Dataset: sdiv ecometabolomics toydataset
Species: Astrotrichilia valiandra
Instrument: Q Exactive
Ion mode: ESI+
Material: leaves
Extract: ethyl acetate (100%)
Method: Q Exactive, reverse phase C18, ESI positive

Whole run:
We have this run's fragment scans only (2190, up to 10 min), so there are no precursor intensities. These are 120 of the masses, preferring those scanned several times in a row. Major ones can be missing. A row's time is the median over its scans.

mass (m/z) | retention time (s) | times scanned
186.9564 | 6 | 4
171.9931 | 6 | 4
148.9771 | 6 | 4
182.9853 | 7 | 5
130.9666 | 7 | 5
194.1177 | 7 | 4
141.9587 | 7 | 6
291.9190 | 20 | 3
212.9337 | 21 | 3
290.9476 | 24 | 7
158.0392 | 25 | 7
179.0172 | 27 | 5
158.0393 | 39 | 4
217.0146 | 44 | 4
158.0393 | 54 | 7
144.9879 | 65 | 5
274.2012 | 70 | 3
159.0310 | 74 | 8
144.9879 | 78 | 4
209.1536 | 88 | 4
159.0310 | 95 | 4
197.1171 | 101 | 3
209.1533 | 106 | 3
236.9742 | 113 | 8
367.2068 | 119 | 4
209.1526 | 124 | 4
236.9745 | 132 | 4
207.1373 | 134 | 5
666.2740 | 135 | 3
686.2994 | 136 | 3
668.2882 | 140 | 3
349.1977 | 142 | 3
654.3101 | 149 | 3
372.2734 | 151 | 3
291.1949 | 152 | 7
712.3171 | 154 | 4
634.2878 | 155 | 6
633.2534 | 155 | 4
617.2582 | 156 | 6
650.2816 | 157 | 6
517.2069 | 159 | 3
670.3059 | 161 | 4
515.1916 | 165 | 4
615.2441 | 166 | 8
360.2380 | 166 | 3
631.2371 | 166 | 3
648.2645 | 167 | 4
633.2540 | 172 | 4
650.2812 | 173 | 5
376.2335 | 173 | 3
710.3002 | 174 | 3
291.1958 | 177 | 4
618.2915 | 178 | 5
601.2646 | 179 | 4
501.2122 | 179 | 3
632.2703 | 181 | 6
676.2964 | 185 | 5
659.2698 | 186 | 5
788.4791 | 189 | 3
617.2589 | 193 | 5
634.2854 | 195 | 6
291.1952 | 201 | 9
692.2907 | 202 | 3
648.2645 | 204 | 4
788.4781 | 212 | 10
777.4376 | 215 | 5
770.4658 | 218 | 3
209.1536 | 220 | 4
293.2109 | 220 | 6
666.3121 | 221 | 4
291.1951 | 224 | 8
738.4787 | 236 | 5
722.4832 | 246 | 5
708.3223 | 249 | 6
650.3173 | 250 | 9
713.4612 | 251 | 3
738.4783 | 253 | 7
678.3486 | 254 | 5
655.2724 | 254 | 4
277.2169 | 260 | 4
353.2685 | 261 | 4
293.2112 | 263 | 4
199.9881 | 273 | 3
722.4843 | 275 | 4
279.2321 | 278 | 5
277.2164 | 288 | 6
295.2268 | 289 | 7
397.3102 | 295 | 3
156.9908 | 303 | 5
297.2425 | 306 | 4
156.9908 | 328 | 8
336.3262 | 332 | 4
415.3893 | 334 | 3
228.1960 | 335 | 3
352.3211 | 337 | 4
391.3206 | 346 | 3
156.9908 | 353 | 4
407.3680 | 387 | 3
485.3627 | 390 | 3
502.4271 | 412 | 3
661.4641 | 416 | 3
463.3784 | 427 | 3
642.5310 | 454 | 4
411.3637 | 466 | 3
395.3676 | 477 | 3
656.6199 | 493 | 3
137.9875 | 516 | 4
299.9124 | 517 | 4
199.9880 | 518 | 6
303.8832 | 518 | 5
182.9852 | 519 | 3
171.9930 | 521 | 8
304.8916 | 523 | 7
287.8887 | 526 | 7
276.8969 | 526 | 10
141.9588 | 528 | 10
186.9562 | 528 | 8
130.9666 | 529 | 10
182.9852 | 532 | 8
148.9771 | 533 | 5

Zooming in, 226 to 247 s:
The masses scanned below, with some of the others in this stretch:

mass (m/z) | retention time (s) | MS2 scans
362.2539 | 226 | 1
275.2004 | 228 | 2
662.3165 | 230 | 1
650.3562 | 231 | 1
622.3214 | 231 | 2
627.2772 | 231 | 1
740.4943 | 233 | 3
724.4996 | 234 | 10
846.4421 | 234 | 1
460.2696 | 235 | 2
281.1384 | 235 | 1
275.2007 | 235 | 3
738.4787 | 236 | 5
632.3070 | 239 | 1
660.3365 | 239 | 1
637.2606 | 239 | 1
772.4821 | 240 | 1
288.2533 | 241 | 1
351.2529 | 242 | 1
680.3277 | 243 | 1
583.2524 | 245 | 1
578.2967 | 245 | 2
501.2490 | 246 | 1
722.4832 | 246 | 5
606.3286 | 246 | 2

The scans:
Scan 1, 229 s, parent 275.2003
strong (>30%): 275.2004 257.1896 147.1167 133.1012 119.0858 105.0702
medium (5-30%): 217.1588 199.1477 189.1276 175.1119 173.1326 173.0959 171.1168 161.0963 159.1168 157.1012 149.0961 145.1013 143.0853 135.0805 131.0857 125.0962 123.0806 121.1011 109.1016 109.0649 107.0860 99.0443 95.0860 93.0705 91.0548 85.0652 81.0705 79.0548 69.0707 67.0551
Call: Ion formula C18H27O2+; adduct and structure open. Class: Fatty Acyls.
Peak assignments:
  67.0551 = C5H7+
  69.0707 = C5H9+
  79.0548 = C6H7+
  81.0705 = C6H9+
  85.0652 = C5H9O+
  91.0548 = C7H7+
  93.0705 = C7H9+
  95.0860 = C7H11+
  99.0443 = C5H7O2+
  105.0702 = C8H9+
  107.0860 = C8H11+
  109.0649 = C7H9O+
  109.1016 = C8H13+
  119.0858 = C9H11+
  121.1011 = C9H13+
  123.0806 = C8H11O+
  125.0962 = C8H13O+
  131.0857 = C10H11+
  133.1012 = C10H13+
  135.0805 = C9H11O+
  143.0853 = C11H11+
  145.1013 = C11H13+
  147.1167 = C11H15+
  149.0961 = C10H13O+
  157.1012 = C12H13+
  159.1168 = C12H15+
  161.0963 = C11H13O+
  171.1168 = C13H15+
  173.0959 = C12H13O+
  173.1326 = C13H17+
  175.1119 = C12H15O+
  189.1276 = C13H17O+ loss of C5H10O
  217.1588 = C15H21O+ loss of C3H6O
  275.2004 = C18H27O2+ precursor

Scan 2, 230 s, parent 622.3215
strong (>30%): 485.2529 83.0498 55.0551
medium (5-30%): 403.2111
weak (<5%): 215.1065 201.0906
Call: Ion C32H48NO11+, likely [M+NH4]+ of C32H44O11; structure open.
Peak assignments:
  55.0551 = C4H7+
  83.0498 = C5H7O+
  215.1065 = C14H15O2+
  403.2111 = C23H31O6+
  485.2529 = C28H37O7+

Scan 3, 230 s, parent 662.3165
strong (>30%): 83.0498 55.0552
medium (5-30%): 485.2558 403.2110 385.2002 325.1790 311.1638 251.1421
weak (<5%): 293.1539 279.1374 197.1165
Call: Best ion formula, uncertain: C34H48NO12+.
Peak assignments:
  55.0552 = C4H7+
  83.0498 = C5H7O+
  293.1539 = C20H21O2+
  311.1638 = C20H23O3+
  403.2110 = C23H31O6+
  485.2558 = C28H37O7+

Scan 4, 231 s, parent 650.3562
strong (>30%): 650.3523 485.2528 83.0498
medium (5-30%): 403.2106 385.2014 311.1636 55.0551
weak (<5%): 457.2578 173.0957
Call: Small ions: 83.0498 C5H7O+, 55.0551 C4H7+.

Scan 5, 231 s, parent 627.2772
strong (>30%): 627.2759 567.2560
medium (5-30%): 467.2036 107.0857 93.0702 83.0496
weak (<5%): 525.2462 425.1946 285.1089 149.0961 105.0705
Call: Elutes with scan 2, and the two masses fit one molecule, C32H44O11, as [M+NH4]+ there and [M+Na]+ here. Going by this scan only: Small ions: 107.0857 C8H11+, 105.0705 C8H9+, 93.0702 C7H9+, 83.0496 C5H7O+. Candidate ion formulas, none certain: C29H43N2O13+, score 0.17.

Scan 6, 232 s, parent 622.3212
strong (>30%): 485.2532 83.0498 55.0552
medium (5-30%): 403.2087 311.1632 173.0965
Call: Ion C32H48NO11+, likely [M+NH4]+ of C32H44O11; structure open. Class: Prenol lipids.
Peak assignments:
  55.0552 = C4H7+
  83.0498 = C5H7O+
  173.0965 = C12H13O+
  485.2532 = C28H37O7+

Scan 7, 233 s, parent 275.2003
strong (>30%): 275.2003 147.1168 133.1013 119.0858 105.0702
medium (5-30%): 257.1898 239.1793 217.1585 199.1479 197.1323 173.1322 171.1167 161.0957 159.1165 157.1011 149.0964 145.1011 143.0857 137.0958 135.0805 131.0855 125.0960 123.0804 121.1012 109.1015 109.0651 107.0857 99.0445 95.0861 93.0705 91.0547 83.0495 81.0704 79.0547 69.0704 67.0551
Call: Ion formula C18H27O2+; adduct and structure open. Class: Fatty Acyls.
Peak assignments:
  67.0551 = C5H7+
  69.0704 = C5H9+
  79.0547 = C6H7+
  81.0704 = C6H9+
  83.0495 = C5H7O+
  91.0547 = C7H7+
  93.0705 = C7H9+
  95.0861 = C7H11+
  99.0445 = C5H7O2+
  105.0702 = C8H9+
  107.0857 = C8H11+
  109.0651 = C7H9O+
  109.1015 = C8H13+
  119.0858 = C9H11+
  121.1012 = C9H13+
  123.0804 = C8H11O+
  125.0960 = C8H13O+
  131.0855 = C10H11+
  133.1013 = C10H13+
  135.0805 = C9H11O+
  137.0958 = C9H13O+
  143.0857 = C11H11+
  145.1011 = C11H13+
  147.1168 = C11H15+
  149.0964 = C10H13O+
  157.1011 = C12H13+
  159.1165 = C12H15+
  161.0957 = C11H13O+
  171.1167 = C13H15+
  173.1322 = C13H17+
  197.1323 = C15H17+
  199.1479 = C15H19+ loss of C3H8O2
  217.1585 = C15H21O+ loss of C3H6O
  239.1793 = C18H23+ loss of 2 H2O
  257.1898 = C18H25O+ loss of H2O
  275.2003 = C18H27O2+ precursor

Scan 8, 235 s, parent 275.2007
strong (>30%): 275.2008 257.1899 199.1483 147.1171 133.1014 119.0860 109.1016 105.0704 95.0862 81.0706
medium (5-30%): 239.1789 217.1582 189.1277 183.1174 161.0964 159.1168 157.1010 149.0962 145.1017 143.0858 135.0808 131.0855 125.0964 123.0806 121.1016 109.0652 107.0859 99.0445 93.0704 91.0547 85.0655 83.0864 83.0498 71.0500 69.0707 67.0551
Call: Ion formula C18H27O2+; adduct and structure open. Class: Fatty Acyls.
Peak assignments:
  67.0551 = C5H7+
  69.0707 = C5H9+
  71.0500 = C4H7O+
  81.0706 = C6H9+
  83.0498 = C5H7O+
  83.0864 = C6H11+
  85.0655 = C5H9O+
  91.0547 = C7H7+
  93.0704 = C7H9+
  95.0862 = C7H11+
  99.0445 = C5H7O2+
  105.0704 = C8H9+
  107.0859 = C8H11+
  109.0652 = C7H9O+
  109.1016 = C8H13+
  119.0860 = C9H11+
  121.1016 = C9H13+
  123.0806 = C8H11O+
  125.0964 = C8H13O+
  131.0855 = C10H11+
  133.1014 = C10H13+
  135.0808 = C9H11O+
  143.0858 = C11H11+
  145.1017 = C11H13+
  147.1171 = C11H15+
  149.0962 = C10H13O+
  157.1010 = C12H13+
  159.1168 = C12H15+
  161.0964 = C11H13O+
  189.1277 = C13H17O+ loss of C5H10O
  199.1483 = C15H19+ loss of C3H8O2
  257.1899 = C18H25O+ loss of H2O
  275.2008 = C18H27O2+ precursor

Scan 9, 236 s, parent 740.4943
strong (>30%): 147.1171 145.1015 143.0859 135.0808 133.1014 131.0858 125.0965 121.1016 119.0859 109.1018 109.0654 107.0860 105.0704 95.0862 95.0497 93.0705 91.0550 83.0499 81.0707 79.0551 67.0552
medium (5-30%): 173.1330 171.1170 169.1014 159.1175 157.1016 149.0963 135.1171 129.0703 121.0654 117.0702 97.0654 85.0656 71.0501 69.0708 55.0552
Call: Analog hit: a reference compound | CC1(C)CCC2(C(=O)OC3OC(CO)C(O)C(O)C3O)CCC3(C)C(=CCC4C5(C)CC(O)C(O)C(C)(C)C5C(O)CC43C)C2C1O | [M+NH4]+ | delta +56.0626 | +C4H8. Ion C40H70NO11+, neutral C40H66O11. The scaffold is a hypothesis.
Peak assignments:
  55.0552 = C4H7+
  67.0552 = C5H7+
  69.0708 = C5H9+
  79.0551 = C6H7+
  81.0707 = C6H9+
  91.0550 = C7H7+
  93.0705 = C7H9+
  95.0862 = C7H11+
  105.0704 = C8H9+
  107.0860 = C8H11+
  109.1018 = C8H13+
  117.0702 = C9H9+
  119.0859 = C9H11+
  121.1016 = C9H13+
  125.0965 = C8H13O+
  131.0858 = C10H11+
  133.1014 = C10H13+
  135.0808 = C9H11O+
  135.1171 = C10H15+
  143.0859 = C11H11+
  145.1015 = C11H13+
  147.1171 = C11H15+
  157.1016 = C12H13+
  159.1175 = C12H15+
  169.1014 = C13H13+
  171.1170 = C13H15+
  173.1330 = C13H17+

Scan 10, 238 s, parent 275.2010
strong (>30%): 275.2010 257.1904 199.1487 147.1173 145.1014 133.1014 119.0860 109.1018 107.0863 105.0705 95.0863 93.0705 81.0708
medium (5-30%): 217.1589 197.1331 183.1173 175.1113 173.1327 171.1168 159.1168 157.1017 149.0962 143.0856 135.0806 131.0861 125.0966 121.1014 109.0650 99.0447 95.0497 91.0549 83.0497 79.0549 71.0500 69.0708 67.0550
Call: Ion formula C18H27O2+; adduct and structure open. Class: Fatty Acyls.
Peak assignments:
  67.0550 = C5H7+
  69.0708 = C5H9+
  71.0500 = C4H7O+
  79.0549 = C6H7+
  81.0708 = C6H9+
  83.0497 = C5H7O+
  91.0549 = C7H7+
  93.0705 = C7H9+
  95.0497 = C6H7O+
  95.0863 = C7H11+
  99.0447 = C5H7O2+
  105.0705 = C8H9+
  107.0863 = C8H11+
  109.0650 = C7H9O+
  109.1018 = C8H13+
  119.0860 = C9H11+
  121.1014 = C9H13+
  125.0966 = C8H13O+
  131.0861 = C10H11+
  133.1014 = C10H13+
  135.0806 = C9H11O+
  143.0856 = C11H11+
  145.1014 = C11H13+
  147.1173 = C11H15+
  149.0962 = C10H13O+
  157.1017 = C12H13+
  159.1168 = C12H15+
  171.1168 = C13H15+
  173.1327 = C13H17+
  175.1113 = C12H15O+
  197.1331 = C15H17+
  199.1487 = C15H19+ loss of C3H8O2
  217.1589 = C15H21O+ loss of C3H6O
  257.1904 = C18H25O+ loss of H2O
  275.2010 = C18H27O2+ precursor

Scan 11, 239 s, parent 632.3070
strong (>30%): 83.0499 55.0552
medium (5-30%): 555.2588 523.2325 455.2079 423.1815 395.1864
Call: Best ion formula, uncertain: C33H46NO11+.
Peak assignments:
  55.0552 = C4H7+
  83.0499 = C5H7O+
  395.1864 = C24H27O5+
  423.1815 = C25H27O6+
  455.2079 = C26H31O7+
  523.2325 = C30H35O8+
  555.2588 = C31H39O9+ loss of C2H7NO2

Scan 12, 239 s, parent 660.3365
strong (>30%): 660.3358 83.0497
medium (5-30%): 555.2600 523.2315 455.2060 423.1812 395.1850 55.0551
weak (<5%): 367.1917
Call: Small ions: 83.0497 C5H7O+, 55.0551 C4H7+.

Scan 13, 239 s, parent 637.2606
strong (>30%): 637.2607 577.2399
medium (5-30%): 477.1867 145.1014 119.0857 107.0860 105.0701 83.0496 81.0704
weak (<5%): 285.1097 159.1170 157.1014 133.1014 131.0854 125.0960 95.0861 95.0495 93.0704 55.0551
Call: Best ion formula, uncertain: C33H42NaO11+.

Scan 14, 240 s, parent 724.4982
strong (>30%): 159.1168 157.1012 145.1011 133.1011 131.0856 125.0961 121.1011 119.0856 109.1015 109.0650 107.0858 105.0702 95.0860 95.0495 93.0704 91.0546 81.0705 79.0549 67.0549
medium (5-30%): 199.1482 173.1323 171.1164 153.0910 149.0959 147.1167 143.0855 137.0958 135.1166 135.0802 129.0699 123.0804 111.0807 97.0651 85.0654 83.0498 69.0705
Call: Ion C40H70NO10+, likely [M+NH4]+ of C40H66O10; structure open.
Peak assignments:
  67.0549 = C5H7+
  69.0705 = C5H9+
  79.0549 = C6H7+
  81.0705 = C6H9+
  83.0498 = C5H7O+
  85.0654 = C5H9O+
  91.0546 = C7H7+
  93.0704 = C7H9+
  95.0495 = C6H7O+
  95.0860 = C7H11+
  97.0651 = C6H9O+
  105.0702 = C8H9+
  107.0858 = C8H11+
  109.0650 = C7H9O+
  109.1015 = C8H13+
  111.0807 = C7H11O+
  119.0856 = C9H11+
  121.1011 = C9H13+
  123.0804 = C8H11O+
  125.0961 = C8H13O+
  129.0699 = C10H9+
  131.0856 = C10H11+
  133.1011 = C10H13+
  135.0802 = C9H11O+
  135.1166 = C10H15+
  137.0958 = C9H13O+
  143.0855 = C11H11+
  145.1011 = C11H13+
  147.1167 = C11H15+
  149.0959 = C10H13O+
  153.0910 = C9H13O2+
  157.1012 = C12H13+
  159.1168 = C12H15+
  171.1164 = C13H15+
  173.1323 = C13H17+
  199.1482 = C15H19+

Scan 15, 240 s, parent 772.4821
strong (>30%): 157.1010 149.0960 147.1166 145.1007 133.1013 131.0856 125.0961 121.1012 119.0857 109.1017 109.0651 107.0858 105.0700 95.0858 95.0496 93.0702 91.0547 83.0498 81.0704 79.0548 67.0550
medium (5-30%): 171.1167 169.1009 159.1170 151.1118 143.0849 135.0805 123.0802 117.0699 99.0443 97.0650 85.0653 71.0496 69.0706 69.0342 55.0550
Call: Ion C40H70NO13+, likely [M+NH4]+ of C40H66O13; structure open.
Peak assignments:
  55.0550 = C4H7+
  67.0550 = C5H7+
  69.0342 = C4H5O+
  69.0706 = C5H9+
  71.0496 = C4H7O+
  79.0548 = C6H7+
  81.0704 = C6H9+
  83.0498 = C5H7O+
  85.0653 = C5H9O+
  91.0547 = C7H7+
  93.0702 = C7H9+
  95.0496 = C6H7O+
  95.0858 = C7H11+
  97.0650 = C6H9O+
  99.0443 = C5H7O2+
  105.0700 = C8H9+
  107.0858 = C8H11+
  109.0651 = C7H9O+
  109.1017 = C8H13+
  117.0699 = C9H9+
  119.0857 = C9H11+
  121.1012 = C9H13+
  123.0802 = C8H11O+
  125.0961 = C8H13O+
  131.0856 = C10H11+
  133.1013 = C10H13+
  135.0805 = C9H11O+
  145.1007 = C11H13+
  147.1166 = C11H15+
  149.0960 = C10H13O+
  151.1118 = C10H15O+
  157.1010 = C12H13+
  159.1170 = C12H15+
  169.1009 = C13H13+
  171.1167 = C13H15+
Chance of each structure for C40H66O13 [M+NH4]+:
  Laidlomycin propionate, CCC(=O)OCC1(O)OC(C2CC(C)C(C3(C)CCC(C4(C)CCC5(CC(O)C(C)C(C(C)C(OC(=O)CC)C(C)C(=O)O)O5)O4)O3)O2)C(C)CC1C 0.47
  COC1CC(CC2CCC(C)C(C(C)C(=O)O)O2)OC2(OC(C)(C3CCC(C)(C4OC(C5OC(C)(O)C(C)C(O)C5C)CC4C(=O)O)O3)CC2C)C1C 0.05
  Grisorixin G1, COC1CC(CC2CCC(C)C(C(C)C(=O)O)O2)OC2(OC(C)(C3CCC(C)(C4OC(C5OC(C)(O)C(C)CC5C(=O)O)CC4CO)O3)CC2C)C1C 0.05
  COC1CC(CC2CCC(C)C(C(C)C(=O)O)O2)OC2(OC(C)(C3CCC(C)(C4OC(C5OC(C)(O)C(C)(O)CC5C(=O)O)CC4C)O3)CC2C)C1C 0.04
  CCC(=O)OC1CC2(CCC(C)(C3CCC(C)(C4OC(C5OC(O)(CO)C(C)CC5C)CC4C)O3)O2)OC(C(C)C(OC(=O)CC)C(C)C(=O)O)C1C 0.03
  other 0.36

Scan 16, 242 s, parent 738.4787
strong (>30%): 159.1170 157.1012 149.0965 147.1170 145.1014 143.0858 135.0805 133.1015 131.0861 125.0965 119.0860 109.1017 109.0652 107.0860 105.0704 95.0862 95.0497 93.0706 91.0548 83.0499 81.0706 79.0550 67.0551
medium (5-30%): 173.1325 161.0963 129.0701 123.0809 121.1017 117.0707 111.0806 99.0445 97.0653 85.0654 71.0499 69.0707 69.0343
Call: Ion C40H68NO11+, likely [M+NH4]+ of C40H64O11; structure open.
Peak assignments:
  67.0551 = C5H7+
  69.0343 = C4H5O+
  69.0707 = C5H9+
  71.0499 = C4H7O+
  79.0550 = C6H7+
  81.0706 = C6H9+
  83.0499 = C5H7O+
  85.0654 = C5H9O+
  91.0548 = C7H7+
  93.0706 = C7H9+
  95.0497 = C6H7O+
  95.0862 = C7H11+
  97.0653 = C6H9O+
  99.0445 = C5H7O2+
  105.0704 = C8H9+
  107.0860 = C8H11+
  109.0652 = C7H9O+
  109.1017 = C8H13+
  111.0806 = C7H11O+
  117.0707 = C9H9+
  119.0860 = C9H11+
  121.1017 = C9H13+
  123.0809 = C8H11O+
  125.0965 = C8H13O+
  129.0701 = C10H9+
  131.0861 = C10H11+
  133.1015 = C10H13+
  135.0805 = C9H11O+
  143.0858 = C11H11+
  145.1014 = C11H13+
  147.1170 = C11H15+
  149.0965 = C10H13O+
  157.1012 = C12H13+
  159.1170 = C12H15+
  161.0963 = C11H13O+
  173.1325 = C13H17+

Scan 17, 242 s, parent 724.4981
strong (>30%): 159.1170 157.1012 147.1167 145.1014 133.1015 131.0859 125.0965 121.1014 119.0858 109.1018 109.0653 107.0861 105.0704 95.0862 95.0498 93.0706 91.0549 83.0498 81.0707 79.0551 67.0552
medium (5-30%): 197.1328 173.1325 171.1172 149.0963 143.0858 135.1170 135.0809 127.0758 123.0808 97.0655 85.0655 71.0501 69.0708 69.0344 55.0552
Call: Ion C40H70NO10+, likely [M+NH4]+ of C40H66O10; structure open.
Peak assignments:
  55.0552 = C4H7+
  67.0552 = C5H7+
  69.0344 = C4H5O+
  69.0708 = C5H9+
  71.0501 = C4H7O+
  79.0551 = C6H7+
  81.0707 = C6H9+
  83.0498 = C5H7O+
  85.0655 = C5H9O+
  91.0549 = C7H7+
  93.0706 = C7H9+
  95.0498 = C6H7O+
  95.0862 = C7H11+
  97.0655 = C6H9O+
  105.0704 = C8H9+
  107.0861 = C8H11+
  109.0653 = C7H9O+
  109.1018 = C8H13+
  119.0858 = C9H11+
  121.1014 = C9H13+
  123.0808 = C8H11O+
  125.0965 = C8H13O+
  127.0758 = C7H11O2+
  131.0859 = C10H11+
  133.1015 = C10H13+
  135.0809 = C9H11O+
  135.1170 = C10H15+
  143.0858 = C11H11+
  145.1014 = C11H13+
  147.1167 = C11H15+
  149.0963 = C10H13O+
  157.1012 = C12H13+
  159.1170 = C12H15+
  171.1172 = C13H15+
  173.1325 = C13H17+
  197.1328 = C15H17+

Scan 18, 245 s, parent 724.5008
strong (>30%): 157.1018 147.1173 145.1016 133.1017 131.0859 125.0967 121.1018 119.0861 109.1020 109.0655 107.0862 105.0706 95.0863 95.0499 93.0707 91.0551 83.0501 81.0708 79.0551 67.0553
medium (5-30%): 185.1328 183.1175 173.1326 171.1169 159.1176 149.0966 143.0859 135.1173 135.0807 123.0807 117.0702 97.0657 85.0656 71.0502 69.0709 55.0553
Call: Ion C40H70NO10+, likely [M+NH4]+ of C40H66O10; structure open.
Peak assignments:
  55.0553 = C4H7+
  67.0553 = C5H7+
  69.0709 = C5H9+
  71.0502 = C4H7O+
  79.0551 = C6H7+
  81.0708 = C6H9+
  83.0501 = C5H7O+
  85.0656 = C5H9O+
  91.0551 = C7H7+
  93.0707 = C7H9+
  95.0499 = C6H7O+
  95.0863 = C7H11+
  97.0657 = C6H9O+
  105.0706 = C8H9+
  107.0862 = C8H11+
  109.0655 = C7H9O+
  109.1020 = C8H13+
  117.0702 = C9H9+
  119.0861 = C9H11+
  121.1018 = C9H13+
  123.0807 = C8H11O+
  125.0967 = C8H13O+
  131.0859 = C10H11+
  133.1017 = C10H13+
  135.0807 = C9H11O+
  135.1173 = C10H15+
  143.0859 = C11H11+
  145.1016 = C11H13+
  147.1173 = C11H15+
  149.0966 = C10H13O+
  157.1018 = C12H13+
  159.1176 = C12H15+
  171.1169 = C13H15+
  173.1326 = C13H17+
  183.1175 = C14H15+
  185.1328 = C14H17+

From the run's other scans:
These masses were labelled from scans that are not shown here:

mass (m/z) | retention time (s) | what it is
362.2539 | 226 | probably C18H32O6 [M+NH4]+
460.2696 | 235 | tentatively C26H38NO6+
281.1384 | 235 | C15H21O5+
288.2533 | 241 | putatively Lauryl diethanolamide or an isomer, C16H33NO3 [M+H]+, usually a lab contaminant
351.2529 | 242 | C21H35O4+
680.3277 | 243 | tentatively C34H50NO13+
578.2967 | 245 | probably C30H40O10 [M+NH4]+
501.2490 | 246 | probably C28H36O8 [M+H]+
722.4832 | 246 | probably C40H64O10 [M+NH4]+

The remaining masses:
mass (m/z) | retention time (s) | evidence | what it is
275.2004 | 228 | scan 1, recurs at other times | C18H27O2+ (perhaps background, or a peak's tail)
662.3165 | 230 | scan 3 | tentatively C34H48NO12+
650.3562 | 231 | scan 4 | not assigned
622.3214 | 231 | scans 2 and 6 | probably C32H44O11 [M+NH4]+
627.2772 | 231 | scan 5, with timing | probably [M+Na]+ of the molecule that gives 622.3214 (C32H44O11)
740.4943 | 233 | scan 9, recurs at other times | probably C40H66O11 [M+NH4]+ (perhaps background, or a peak's tail)
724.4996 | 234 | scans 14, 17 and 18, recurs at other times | probably C40H66O10 [M+NH4]+ (perhaps background, or a peak's tail)
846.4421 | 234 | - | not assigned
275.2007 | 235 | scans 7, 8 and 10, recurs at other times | C18H27O2+ (perhaps background, or a peak's tail)
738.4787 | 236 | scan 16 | probably C40H64O11 [M+NH4]+
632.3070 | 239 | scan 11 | tentatively C33H46NO11+
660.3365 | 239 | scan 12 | not assigned
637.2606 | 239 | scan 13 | tentatively C33H42NaO11+
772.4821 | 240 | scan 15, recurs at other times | probably C40H66O13 [M+NH4]+ (perhaps background, or a peak's tail)
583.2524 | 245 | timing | probably [M+Na]+ of the molecule that gives 578.2967 (C30H40O10)
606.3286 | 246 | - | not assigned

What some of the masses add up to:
- At 231 s, 2 masses probably come from one molecule, C32H44O11: 622.3214 [M+NH4]+ and 627.2772 [M+Na]+.
- At 245 s, 2 masses probably come from one molecule, C30H40O10: 578.2967 [M+NH4]+ and 583.2524 [M+Na]+.